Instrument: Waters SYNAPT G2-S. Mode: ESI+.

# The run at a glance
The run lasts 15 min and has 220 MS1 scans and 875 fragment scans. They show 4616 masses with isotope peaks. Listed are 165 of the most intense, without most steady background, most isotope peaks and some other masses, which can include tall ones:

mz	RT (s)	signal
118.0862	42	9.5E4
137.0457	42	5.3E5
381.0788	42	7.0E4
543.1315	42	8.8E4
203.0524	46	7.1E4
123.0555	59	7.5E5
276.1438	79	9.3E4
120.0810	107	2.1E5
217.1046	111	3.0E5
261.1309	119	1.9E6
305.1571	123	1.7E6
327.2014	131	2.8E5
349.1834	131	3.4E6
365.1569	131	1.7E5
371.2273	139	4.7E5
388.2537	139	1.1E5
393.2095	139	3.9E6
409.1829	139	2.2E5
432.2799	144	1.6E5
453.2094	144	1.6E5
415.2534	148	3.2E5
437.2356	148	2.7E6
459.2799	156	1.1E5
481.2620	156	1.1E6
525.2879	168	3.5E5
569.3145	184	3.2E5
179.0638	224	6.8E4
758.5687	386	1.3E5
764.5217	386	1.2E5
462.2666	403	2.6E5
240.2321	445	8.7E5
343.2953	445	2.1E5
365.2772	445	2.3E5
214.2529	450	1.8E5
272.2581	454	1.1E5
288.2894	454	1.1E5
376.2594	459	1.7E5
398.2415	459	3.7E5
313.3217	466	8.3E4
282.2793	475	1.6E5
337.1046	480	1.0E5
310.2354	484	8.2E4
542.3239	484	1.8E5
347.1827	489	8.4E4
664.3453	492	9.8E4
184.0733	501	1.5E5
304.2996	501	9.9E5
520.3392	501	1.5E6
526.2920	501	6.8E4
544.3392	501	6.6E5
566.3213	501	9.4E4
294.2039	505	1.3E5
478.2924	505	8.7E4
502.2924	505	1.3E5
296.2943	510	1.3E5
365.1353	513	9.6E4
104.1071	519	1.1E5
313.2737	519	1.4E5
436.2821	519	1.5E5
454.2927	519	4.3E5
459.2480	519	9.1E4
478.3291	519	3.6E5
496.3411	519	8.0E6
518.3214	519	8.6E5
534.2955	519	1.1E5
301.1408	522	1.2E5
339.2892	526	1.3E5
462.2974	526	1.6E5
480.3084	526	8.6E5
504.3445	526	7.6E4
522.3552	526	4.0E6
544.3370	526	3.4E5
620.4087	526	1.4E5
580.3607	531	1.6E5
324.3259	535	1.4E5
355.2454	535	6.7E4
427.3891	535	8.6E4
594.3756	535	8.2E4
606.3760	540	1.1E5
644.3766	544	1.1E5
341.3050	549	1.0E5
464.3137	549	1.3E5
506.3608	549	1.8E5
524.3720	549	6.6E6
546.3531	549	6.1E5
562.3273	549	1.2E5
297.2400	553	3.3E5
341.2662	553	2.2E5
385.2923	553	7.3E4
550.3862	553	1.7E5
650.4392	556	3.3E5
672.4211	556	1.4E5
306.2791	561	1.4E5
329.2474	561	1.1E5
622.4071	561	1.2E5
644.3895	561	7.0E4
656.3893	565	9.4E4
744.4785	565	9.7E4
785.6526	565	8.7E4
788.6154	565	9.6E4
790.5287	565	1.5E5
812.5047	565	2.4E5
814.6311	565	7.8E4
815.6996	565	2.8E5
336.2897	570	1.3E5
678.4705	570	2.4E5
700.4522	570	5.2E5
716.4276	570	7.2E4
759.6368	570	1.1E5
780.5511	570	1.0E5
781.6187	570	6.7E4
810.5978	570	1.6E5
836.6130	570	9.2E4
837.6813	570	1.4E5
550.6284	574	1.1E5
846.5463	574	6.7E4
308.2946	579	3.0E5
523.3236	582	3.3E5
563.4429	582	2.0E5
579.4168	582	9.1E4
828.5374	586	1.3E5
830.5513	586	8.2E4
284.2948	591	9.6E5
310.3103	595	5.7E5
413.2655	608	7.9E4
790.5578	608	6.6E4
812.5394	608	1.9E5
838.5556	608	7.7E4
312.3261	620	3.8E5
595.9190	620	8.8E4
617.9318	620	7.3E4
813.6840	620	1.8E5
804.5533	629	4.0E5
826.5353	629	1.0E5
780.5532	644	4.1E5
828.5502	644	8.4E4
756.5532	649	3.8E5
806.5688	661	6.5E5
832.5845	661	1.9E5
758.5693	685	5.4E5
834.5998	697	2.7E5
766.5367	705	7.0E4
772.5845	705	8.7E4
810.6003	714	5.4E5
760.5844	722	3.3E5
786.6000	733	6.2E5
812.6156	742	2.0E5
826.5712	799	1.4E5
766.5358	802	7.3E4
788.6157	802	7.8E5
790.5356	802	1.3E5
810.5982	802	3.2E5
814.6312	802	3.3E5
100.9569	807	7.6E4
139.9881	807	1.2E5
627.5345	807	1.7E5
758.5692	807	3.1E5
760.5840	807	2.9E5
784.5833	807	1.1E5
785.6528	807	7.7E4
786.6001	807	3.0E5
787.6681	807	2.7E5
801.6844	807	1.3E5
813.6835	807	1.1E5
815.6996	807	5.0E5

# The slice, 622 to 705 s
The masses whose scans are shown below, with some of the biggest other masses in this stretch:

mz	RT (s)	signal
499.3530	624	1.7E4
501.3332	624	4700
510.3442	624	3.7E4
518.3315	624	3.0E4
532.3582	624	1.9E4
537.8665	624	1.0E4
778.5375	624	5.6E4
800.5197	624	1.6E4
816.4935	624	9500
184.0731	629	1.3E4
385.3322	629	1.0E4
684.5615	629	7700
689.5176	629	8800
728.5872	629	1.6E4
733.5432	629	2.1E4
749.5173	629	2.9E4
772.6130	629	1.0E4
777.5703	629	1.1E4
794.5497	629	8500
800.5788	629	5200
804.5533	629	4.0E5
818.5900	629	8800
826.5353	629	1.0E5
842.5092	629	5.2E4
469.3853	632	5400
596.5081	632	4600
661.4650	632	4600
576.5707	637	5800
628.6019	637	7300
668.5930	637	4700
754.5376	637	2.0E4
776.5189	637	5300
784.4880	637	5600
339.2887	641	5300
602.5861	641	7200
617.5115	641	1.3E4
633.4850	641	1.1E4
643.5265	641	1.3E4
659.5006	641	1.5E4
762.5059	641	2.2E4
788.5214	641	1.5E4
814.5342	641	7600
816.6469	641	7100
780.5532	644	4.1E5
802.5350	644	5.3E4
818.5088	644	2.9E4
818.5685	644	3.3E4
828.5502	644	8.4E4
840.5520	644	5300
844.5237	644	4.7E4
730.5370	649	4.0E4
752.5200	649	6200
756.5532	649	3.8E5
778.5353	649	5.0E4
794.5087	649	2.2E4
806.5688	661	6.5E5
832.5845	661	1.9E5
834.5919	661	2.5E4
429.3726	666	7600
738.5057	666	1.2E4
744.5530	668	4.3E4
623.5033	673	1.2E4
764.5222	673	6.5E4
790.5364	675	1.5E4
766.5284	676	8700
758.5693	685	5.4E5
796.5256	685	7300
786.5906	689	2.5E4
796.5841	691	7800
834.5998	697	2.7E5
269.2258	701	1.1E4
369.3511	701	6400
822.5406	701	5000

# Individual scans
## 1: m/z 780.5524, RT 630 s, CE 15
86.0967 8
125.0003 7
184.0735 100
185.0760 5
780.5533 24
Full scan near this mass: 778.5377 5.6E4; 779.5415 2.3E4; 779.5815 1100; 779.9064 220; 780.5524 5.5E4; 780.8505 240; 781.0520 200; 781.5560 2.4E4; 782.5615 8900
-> Likely formula C44H78NO8P ([M+H]+, ion C44H79NO8P+). Class: Glycerophospholipids.
Annotated peaks:
- m/z 780.5533 C44H79NO8P+ precursor
- m/z 125.0003 C2H6O4P+
- m/z 86.0967 C5H12N+

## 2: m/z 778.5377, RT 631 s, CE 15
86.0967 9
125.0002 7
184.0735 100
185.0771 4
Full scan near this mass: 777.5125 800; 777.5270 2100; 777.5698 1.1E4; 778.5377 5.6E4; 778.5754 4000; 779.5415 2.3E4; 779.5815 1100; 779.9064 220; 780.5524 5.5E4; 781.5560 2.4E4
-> Likely formula C44H76NO8P ([M+H]+, ion C44H77NO8P+). Class: Glycerophospholipids.
Annotated peaks:
- m/z 125.0002 C2H6O4P+
- m/z 86.0967 C5H12N+

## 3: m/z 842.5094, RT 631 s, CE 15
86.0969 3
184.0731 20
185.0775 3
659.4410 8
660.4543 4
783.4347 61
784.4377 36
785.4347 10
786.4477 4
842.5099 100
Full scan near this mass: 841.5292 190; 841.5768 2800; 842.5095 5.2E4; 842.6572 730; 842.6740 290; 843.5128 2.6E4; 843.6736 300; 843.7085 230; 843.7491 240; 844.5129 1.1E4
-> Lipid PC 38:7 (C46H78NO8P, [M+K]+); chains and positions are not fixed. This ion alone may not settle the call.
Annotated peaks:
- m/z 842.5099 C46H78KNO8P+ precursor
- m/z 786.4477 C42H70KNO8P+
- m/z 783.4347 C43H69KO8P+
- m/z 659.4410 C34H69KO7P+
- m/z 86.0969 C5H12N+

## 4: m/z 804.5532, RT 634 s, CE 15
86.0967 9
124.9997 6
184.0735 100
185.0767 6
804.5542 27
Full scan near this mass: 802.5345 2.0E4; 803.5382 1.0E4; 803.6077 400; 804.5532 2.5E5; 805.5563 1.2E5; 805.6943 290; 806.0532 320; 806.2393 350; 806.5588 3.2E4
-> Elutes with scan 3, and the two masses fit one molecule, C46H78NO8P, as [M+K]+ there and [M+H]+ here. So this ion is probably C46H79NO8P+.
Annotated peaks:
- m/z 804.5542 C46H79NO8P+ precursor
- m/z 124.9997 C2H6O4P+
- m/z 86.0967 C5H12N+

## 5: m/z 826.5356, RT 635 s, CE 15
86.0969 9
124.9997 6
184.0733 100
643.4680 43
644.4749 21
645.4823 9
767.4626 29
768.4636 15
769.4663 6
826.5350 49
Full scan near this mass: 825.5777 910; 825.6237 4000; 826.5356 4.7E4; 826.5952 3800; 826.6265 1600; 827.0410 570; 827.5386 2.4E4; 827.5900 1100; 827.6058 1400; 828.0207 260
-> Appears at about the same time as scan 3, and the two masses fit one molecule, C46H78NO8P, as [M+K]+ there and [M+Na]+ here. That would make the ion C46H78NNaO8P+.
Annotated peaks:
- m/z 826.5350 C46H78NNaO8P+ precursor
- m/z 767.4626 C43H69NaO8P+
- m/z 645.4823 C34H71NaO7P+
- m/z 643.4680 C34H69NaO7P+
- m/z 86.0969 C5H12N+

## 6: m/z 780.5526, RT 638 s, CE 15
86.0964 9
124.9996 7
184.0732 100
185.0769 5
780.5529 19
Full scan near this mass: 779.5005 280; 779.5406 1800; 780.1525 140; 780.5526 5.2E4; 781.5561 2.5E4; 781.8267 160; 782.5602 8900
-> [M+H]+ of PC 36:5, C44H78NO8P (rule-based lipid annotation).
Annotated peaks:
- m/z 780.5529 C44H79NO8P+ precursor
- m/z 124.9996 C2H6O4P+
- m/z 86.0964 C5H12N+

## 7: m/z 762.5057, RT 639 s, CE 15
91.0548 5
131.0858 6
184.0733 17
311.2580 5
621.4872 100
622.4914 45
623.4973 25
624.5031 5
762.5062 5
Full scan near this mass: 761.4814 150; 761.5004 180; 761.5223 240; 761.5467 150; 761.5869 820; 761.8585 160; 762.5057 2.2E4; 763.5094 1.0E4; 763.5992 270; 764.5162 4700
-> The ion is C43H73NO8P+. Class: Glycerophospholipids.
Annotated peaks:
- m/z 762.5062 C43H73NO8P+ precursor
- m/z 621.4872 C41H65O4+
- m/z 311.2580 C19H35O3+
- m/z 131.0858 C10H11+
- m/z 91.0548 C7H7+

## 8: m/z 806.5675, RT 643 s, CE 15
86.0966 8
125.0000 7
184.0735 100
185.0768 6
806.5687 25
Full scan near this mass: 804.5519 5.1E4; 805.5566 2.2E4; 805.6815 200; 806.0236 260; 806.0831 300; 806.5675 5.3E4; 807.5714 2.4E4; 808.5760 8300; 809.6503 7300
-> Lipid PC 38:6 (C46H80NO8P, [M+H]+); chains and positions are not fixed.
Annotated peaks:
- m/z 806.5687 C46H81NO8P+ precursor
- m/z 125.0000 C2H6O4P+
- m/z 86.0966 C5H12N+

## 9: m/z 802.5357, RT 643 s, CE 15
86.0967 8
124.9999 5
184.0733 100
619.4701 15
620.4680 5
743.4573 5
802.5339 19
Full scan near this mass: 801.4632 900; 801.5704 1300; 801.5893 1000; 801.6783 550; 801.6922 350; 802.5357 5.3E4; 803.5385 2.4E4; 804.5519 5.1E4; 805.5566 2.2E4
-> Appears at about the same time as scan 6, and the two masses fit one molecule, C44H78NO8P, as [M+H]+ there and [M+Na]+ here. That would make the ion C44H78NNaO8P+.
Annotated peaks:
- m/z 802.5339 C44H78NNaO8P+ precursor
- m/z 86.0967 C5H12N+

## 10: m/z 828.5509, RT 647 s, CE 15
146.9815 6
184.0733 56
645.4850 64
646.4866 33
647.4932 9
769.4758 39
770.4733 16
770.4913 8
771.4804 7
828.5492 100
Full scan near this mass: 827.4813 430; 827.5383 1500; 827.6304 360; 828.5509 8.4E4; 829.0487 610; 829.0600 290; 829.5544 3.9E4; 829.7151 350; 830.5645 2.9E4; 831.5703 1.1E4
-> A weak lead: PC 38:6, C46H80NO8P, [M+Na]+.
Annotated peaks:
- m/z 828.5492 C46H80NNaO8P+ precursor
- m/z 771.4804 C42H71NNaO8P+•
- m/z 770.4733 C42H70NNaO8P+
- m/z 769.4758 C43H71NaO8P+
- m/z 146.9815 C2H5NaO4P+

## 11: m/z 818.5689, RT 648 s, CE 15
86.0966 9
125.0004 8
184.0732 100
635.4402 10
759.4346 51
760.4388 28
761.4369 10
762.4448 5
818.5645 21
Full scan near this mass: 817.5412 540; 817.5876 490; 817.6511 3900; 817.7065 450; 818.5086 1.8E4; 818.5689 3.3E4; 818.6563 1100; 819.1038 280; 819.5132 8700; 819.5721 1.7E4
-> Ion formula probably C47H81NO8P+. Class: Glycerophospholipids.
Annotated peaks:
- m/z 818.5645 C47H81NO8P+ precursor
- m/z 125.0004 C2H6O4P+
- m/z 86.0966 C5H12N+

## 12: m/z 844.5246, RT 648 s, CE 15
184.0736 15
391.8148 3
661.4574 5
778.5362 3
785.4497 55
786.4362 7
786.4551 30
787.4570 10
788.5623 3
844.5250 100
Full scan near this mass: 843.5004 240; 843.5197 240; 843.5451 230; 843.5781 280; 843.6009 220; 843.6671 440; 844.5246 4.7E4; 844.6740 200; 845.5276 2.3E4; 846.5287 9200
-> Elutes with scan 10, and together they fit one molecule, C46H80NO8P, as [M+Na]+ there and [M+K]+ here. That would make the ion C46H80KNO8P+.

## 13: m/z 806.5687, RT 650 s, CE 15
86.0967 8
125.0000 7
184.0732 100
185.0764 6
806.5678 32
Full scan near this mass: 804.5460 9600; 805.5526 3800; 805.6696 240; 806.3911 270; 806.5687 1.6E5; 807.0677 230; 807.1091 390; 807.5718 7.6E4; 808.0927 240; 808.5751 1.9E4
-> Level 3: PC 38:6 | C46H80NO8P | [M+H]+.
Annotated peaks:
- m/z 806.5678 C46H81NO8P+ precursor
- m/z 125.0000 C2H6O4P+
- m/z 86.0967 C5H12N+

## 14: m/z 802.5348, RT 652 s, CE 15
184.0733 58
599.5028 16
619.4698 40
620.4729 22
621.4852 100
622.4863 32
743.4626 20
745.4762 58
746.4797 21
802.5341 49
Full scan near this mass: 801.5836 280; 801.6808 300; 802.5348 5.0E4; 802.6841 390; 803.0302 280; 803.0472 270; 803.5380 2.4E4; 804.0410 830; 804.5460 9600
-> This mass peaks at the same time as that of scan 6, and the two masses fit one molecule, C44H78NO8P, as [M+H]+ there and [M+Na]+ here. The ion is then C44H78NNaO8P+.
Annotated peaks:
- m/z 802.5341 C44H78NNaO8P+ precursor
- m/z 745.4762 C41H71NaO8P+
- m/z 743.4626 C41H69NaO8P+

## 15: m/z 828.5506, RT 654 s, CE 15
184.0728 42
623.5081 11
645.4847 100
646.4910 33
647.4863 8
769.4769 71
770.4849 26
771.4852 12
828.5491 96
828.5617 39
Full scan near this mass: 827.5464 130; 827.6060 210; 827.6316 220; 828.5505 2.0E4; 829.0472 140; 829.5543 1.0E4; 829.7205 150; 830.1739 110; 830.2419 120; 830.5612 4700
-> The ion is C46H80NNaO8P+. Class: Glycerophospholipids.
Annotated peaks:
- m/z 828.5617 C46H80NNaO8P+ precursor
- m/z 828.5491 C46H80NNaO8P+ precursor
- m/z 770.4849 C43H72NaO8P+•
- m/z 769.4769 C43H71NaO8P+

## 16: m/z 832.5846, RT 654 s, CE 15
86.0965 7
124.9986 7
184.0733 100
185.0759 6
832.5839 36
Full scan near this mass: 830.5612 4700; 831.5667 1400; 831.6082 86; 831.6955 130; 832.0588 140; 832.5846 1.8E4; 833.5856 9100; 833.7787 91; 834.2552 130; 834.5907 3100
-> phosphatidylcholine; PC 40:7; C48H82NO8P; [M+H]+.
Annotated peaks:
- m/z 832.5839 C48H83NO8P+ precursor
- m/z 86.0965 C5H12N+

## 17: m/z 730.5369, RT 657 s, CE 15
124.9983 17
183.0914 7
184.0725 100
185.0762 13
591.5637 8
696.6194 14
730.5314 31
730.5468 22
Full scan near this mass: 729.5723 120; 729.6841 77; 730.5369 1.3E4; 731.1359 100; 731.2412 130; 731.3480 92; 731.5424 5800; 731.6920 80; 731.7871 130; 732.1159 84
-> [M+H]+ of PC 32:2, C40H76NO8P (rule-based lipid annotation).

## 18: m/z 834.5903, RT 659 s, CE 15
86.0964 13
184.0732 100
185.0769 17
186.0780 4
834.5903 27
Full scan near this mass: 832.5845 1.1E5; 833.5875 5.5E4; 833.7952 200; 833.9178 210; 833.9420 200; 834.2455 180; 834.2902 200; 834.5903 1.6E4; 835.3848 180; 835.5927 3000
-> Probably PC 40:7, C48H82NO8P, as [M+H]+. The selected precursor is its M+2 isotope peak.

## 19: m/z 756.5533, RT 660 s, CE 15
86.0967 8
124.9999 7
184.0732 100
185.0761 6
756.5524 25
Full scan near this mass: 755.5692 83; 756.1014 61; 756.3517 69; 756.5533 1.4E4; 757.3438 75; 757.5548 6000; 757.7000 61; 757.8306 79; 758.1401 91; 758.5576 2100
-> [M+H]+ of PC 34:3, C42H78NO8P (rule-based lipid annotation).
Annotated peaks:
- m/z 756.5524 C42H79NO8P+ precursor
- m/z 124.9999 C2H6O4P+
- m/z 86.0967 C5H12N+

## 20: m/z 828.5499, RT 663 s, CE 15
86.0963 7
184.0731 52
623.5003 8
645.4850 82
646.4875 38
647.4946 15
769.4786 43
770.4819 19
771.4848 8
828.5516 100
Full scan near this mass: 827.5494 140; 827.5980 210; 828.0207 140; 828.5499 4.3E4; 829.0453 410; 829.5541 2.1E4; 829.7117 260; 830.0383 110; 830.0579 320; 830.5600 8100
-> The ion is C46H80NNaO8P+. Class: Glycerophospholipids.
Annotated peaks:
- m/z 828.5516 C46H80NNaO8P+ precursor
- m/z 769.4786 C43H71NaO8P+
- m/z 86.0963 C5H12N+

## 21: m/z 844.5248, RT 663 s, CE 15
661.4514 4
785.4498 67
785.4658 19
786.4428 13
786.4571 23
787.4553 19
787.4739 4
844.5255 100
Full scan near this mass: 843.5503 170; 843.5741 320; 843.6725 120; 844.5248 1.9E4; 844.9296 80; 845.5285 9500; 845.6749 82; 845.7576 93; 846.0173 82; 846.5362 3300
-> This mass peaks at the same time as that of scan 10, and together they fit one molecule, C46H80NO8P, as [M+Na]+ there and [M+K]+ here. A weak lead: PC 38:6, C46H80NO8P, [M+K]+. This ion alone may not settle the call.
Annotated peaks:
- m/z 844.5255 C46H80KNO8P+ precursor
- m/z 787.4553 C42H71KNO8P+•
- m/z 785.4498 C43H71KO8P+

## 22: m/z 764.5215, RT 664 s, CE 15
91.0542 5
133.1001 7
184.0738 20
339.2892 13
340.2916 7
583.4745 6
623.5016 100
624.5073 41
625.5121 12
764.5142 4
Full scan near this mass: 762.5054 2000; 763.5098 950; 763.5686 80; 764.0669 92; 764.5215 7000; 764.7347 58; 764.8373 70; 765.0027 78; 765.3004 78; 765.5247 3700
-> The ion is C43H75NO8P+.

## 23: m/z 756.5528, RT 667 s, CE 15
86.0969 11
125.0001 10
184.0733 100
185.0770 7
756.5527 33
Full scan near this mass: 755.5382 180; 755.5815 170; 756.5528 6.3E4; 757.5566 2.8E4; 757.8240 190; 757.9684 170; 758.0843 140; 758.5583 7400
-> [M+H]+ of PC 34:3, C42H78NO8P (rule-based lipid annotation).
Annotated peaks:
- m/z 756.5527 C42H79NO8P+ precursor
- m/z 125.0001 C2H6O4P+
- m/z 86.0969 C5H12N+

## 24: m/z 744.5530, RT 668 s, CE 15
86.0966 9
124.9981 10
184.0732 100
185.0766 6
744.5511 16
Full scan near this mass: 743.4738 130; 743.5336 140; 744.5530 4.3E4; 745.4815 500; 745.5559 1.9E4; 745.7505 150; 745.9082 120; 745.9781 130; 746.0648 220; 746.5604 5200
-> The ion is C41H79NO8P+. Class: Glycerophospholipids.
Annotated peaks:
- m/z 744.5511 C41H79NO8P+ precursor
- m/z 86.0966 C5H12N+

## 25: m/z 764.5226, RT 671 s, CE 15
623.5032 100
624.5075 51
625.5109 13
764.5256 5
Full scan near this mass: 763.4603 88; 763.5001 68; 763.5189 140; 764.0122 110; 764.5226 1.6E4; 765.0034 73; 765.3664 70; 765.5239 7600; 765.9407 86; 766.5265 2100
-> PE 38:6, C43H74NO8P, [M+H]+; phosphatidylethanolamine by its class-specific fragments.
Annotated peaks:
- m/z 764.5256 C43H75NO8P+ precursor
- m/z 623.5032 C41H67O4+

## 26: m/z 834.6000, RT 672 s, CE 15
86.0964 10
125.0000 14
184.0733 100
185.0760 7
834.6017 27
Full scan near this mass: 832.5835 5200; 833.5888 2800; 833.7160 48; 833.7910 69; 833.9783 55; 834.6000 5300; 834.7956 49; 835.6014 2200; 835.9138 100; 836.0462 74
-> Level 3: PC 40:6 | C48H84NO8P | [M+H]+.
Annotated peaks:
- m/z 834.6017 C48H85NO8P+ precursor
- m/z 125.0000 C2H6O4P+
- m/z 86.0964 C5H12N+

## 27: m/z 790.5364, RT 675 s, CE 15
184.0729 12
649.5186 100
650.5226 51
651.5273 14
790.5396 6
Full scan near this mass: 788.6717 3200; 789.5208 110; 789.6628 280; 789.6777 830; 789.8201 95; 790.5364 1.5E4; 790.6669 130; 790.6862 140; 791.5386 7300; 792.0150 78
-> The ion is C45H77NO8P+. Class: Glycerophospholipids.
Annotated peaks:
- m/z 790.5396 C45H77NO8P+ precursor
- m/z 649.5186 C43H69O4+

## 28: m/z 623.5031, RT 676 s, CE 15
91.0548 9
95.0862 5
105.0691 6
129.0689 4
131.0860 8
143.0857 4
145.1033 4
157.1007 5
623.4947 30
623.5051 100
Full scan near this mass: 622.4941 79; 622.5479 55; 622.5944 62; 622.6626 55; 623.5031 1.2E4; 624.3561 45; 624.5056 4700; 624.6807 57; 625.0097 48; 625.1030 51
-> Elutes with scan 25, which has this ion among its fragments, so it may be a piece broken off in the ion source. From this scan alone: Formula: undetermined. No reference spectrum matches.

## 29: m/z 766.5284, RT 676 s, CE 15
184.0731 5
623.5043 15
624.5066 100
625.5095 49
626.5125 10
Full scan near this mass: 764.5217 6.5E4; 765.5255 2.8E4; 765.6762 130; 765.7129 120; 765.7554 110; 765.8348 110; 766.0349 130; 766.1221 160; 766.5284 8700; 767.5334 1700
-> Ion formula probably C43H75NO8P+. The selected precursor is its M+2 isotope peak.

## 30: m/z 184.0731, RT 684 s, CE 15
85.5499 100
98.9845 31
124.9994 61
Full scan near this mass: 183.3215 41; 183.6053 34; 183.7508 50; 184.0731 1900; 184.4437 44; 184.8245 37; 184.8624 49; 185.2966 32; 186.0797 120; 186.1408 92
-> The ion is C5H15NO4P+. Possibly formed in the source. Some main peaks are unassigned, so the spectrum may be mixed.

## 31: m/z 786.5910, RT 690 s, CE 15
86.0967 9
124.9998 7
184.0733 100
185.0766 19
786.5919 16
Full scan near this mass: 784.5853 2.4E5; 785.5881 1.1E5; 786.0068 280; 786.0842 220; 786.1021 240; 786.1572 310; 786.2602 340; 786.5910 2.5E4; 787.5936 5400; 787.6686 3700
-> Probably PC 36:3, C44H82NO8P, as [M+H]+. The selected precursor is its M+2 isotope peak.

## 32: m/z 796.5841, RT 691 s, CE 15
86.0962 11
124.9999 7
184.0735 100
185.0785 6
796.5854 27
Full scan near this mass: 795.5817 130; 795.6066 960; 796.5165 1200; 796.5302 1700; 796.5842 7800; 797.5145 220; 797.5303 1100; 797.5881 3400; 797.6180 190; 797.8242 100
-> Ion formula probably C45H83NO8P+. Class: Glycerophospholipids.
Annotated peaks:
- m/z 796.5854 C45H83NO8P+ precursor
- m/z 124.9999 C2H6O4P+
- m/z 86.0962 C5H12N+

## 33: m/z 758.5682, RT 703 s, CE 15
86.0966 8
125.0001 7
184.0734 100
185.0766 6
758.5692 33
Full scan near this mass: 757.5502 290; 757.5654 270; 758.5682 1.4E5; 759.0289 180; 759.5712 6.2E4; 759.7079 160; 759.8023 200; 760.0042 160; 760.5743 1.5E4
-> Lipid PC 34:2 (C42H80NO8P, [M+H]+); chains and positions are not fixed.
Annotated peaks:
- m/z 758.5692 C42H81NO8P+ precursor
- m/z 125.0001 C2H6O4P+
- m/z 86.0966 C5H12N+

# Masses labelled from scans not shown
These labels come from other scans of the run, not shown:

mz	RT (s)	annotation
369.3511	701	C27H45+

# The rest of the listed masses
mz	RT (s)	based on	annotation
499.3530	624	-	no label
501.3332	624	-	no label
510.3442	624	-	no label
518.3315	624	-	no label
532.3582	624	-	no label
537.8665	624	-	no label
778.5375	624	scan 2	probably C44H76NO8P [M+H]+
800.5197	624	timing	probably [M+Na]+ of the molecule that gives 778.5375 (C44H76NO8P)
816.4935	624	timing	probably [M+K]+ of the molecule that gives 778.5375 (C44H76NO8P)
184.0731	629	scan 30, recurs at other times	probably C5H15NO4P+ (the spectrum may be mixed) (perhaps background, or a peak's tail)
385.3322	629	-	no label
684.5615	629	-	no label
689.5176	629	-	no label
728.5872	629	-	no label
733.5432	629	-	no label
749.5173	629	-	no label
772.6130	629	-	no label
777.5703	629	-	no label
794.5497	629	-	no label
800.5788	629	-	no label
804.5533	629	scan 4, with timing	probably [M+H]+ of the molecule that gives 842.5092 (likely PC 38:7)
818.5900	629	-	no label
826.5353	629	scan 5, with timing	probably [M+Na]+ of the molecule that gives 842.5092 (likely PC 38:7)
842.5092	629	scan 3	likely PC 38:7, C46H78NO8P [M+K]+
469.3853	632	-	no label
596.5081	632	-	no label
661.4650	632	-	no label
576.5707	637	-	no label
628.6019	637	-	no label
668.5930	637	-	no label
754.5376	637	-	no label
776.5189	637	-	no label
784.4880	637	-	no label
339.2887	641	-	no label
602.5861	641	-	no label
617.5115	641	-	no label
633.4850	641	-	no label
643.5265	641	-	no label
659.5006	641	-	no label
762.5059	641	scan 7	C43H73NO8P+
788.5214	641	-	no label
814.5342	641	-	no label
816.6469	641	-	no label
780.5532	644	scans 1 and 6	PC 36:5, C44H78NO8P [M+H]+
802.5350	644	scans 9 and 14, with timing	probably [M+Na]+ of the molecule that gives 780.5532 (PC 36:5)
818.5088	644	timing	probably [M+K]+ of the molecule that gives 780.5532 (PC 36:5)
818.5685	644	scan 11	tentatively C47H81NO8P+
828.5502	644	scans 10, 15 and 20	tentatively PC 38:6, C46H80NO8P [M+Na]+
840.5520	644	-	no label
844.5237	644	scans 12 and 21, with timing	probably [M+K]+ of the molecule that gives 828.5502 (tentatively PC 38:6)
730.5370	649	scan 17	PC 32:2, C40H76NO8P [M+H]+
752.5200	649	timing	probably [M+Na]+ of the molecule that gives 730.5370 (PC 32:2)
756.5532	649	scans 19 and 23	PC 34:3, C42H78NO8P [M+H]+
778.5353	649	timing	probably [M+Na]+ of the molecule that gives 756.5532 (PC 34:3)
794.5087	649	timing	probably [M+K]+ of the molecule that gives 756.5532 (PC 34:3)
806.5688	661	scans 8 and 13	PC 38:6, C46H80NO8P [M+H]+
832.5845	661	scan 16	PC 40:7, C48H82NO8P [M+H]+
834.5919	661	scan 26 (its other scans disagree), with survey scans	probably an isotope peak of 832.5845, and not the ion that its scan alone suggests
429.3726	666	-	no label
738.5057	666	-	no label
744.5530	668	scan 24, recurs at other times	C41H79NO8P+ (perhaps background, or a peak's tail)
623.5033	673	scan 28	no label
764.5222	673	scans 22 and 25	PE 38:6, C43H74NO8P [M+H]+
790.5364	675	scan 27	C45H77NO8P+
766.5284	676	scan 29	perhaps an isotope peak of C43H75NO8P+
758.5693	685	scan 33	PC 34:2, C42H80NO8P [M+H]+
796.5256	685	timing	probably [M+K]+ of the molecule that gives 758.5693 (PC 34:2)
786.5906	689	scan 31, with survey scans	probably an isotope peak of 784.5845
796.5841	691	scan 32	tentatively C45H83NO8P+
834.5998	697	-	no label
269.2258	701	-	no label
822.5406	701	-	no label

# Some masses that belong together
- At 624 s, 3 masses probably come from one molecule, C44H76NO8P: 778.5375 [M+H]+, 800.5197 [M+Na]+ and 816.4935 [M+K]+.
- At 629 s, 3 masses probably come from one molecule, likely PC 38:7 (C46H78NO8P): 842.5092 [M+K]+, 804.5533 [M+H]+ and 826.5353 [M+Na]+.
- At 644 s, 3 masses probably come from one molecule, PC 36:5 (C44H78NO8P): 780.5532 [M+H]+, 802.5350 [M+Na]+ and 818.5088 [M+K]+.
- At 644 s, 2 masses probably come from one molecule, tentatively PC 38:6 (C46H80NO8P): 828.5502 [M+Na]+ and 844.5237 [M+K]+.
- At 649 s, 3 masses probably come from one molecule, PC 34:3 (C42H78NO8P): 756.5532 [M+H]+, 778.5353 [M+Na]+ and 794.5087 [M+K]+.
- At 649 s, 2 masses probably come from one molecule, PC 32:2 (C40H76NO8P): 730.5370 [M+H]+ and 752.5200 [M+Na]+.
- At 685 s, 2 masses probably come from one molecule, PC 34:2 (C42H80NO8P): 758.5693 [M+H]+ and 796.5256 [M+K]+.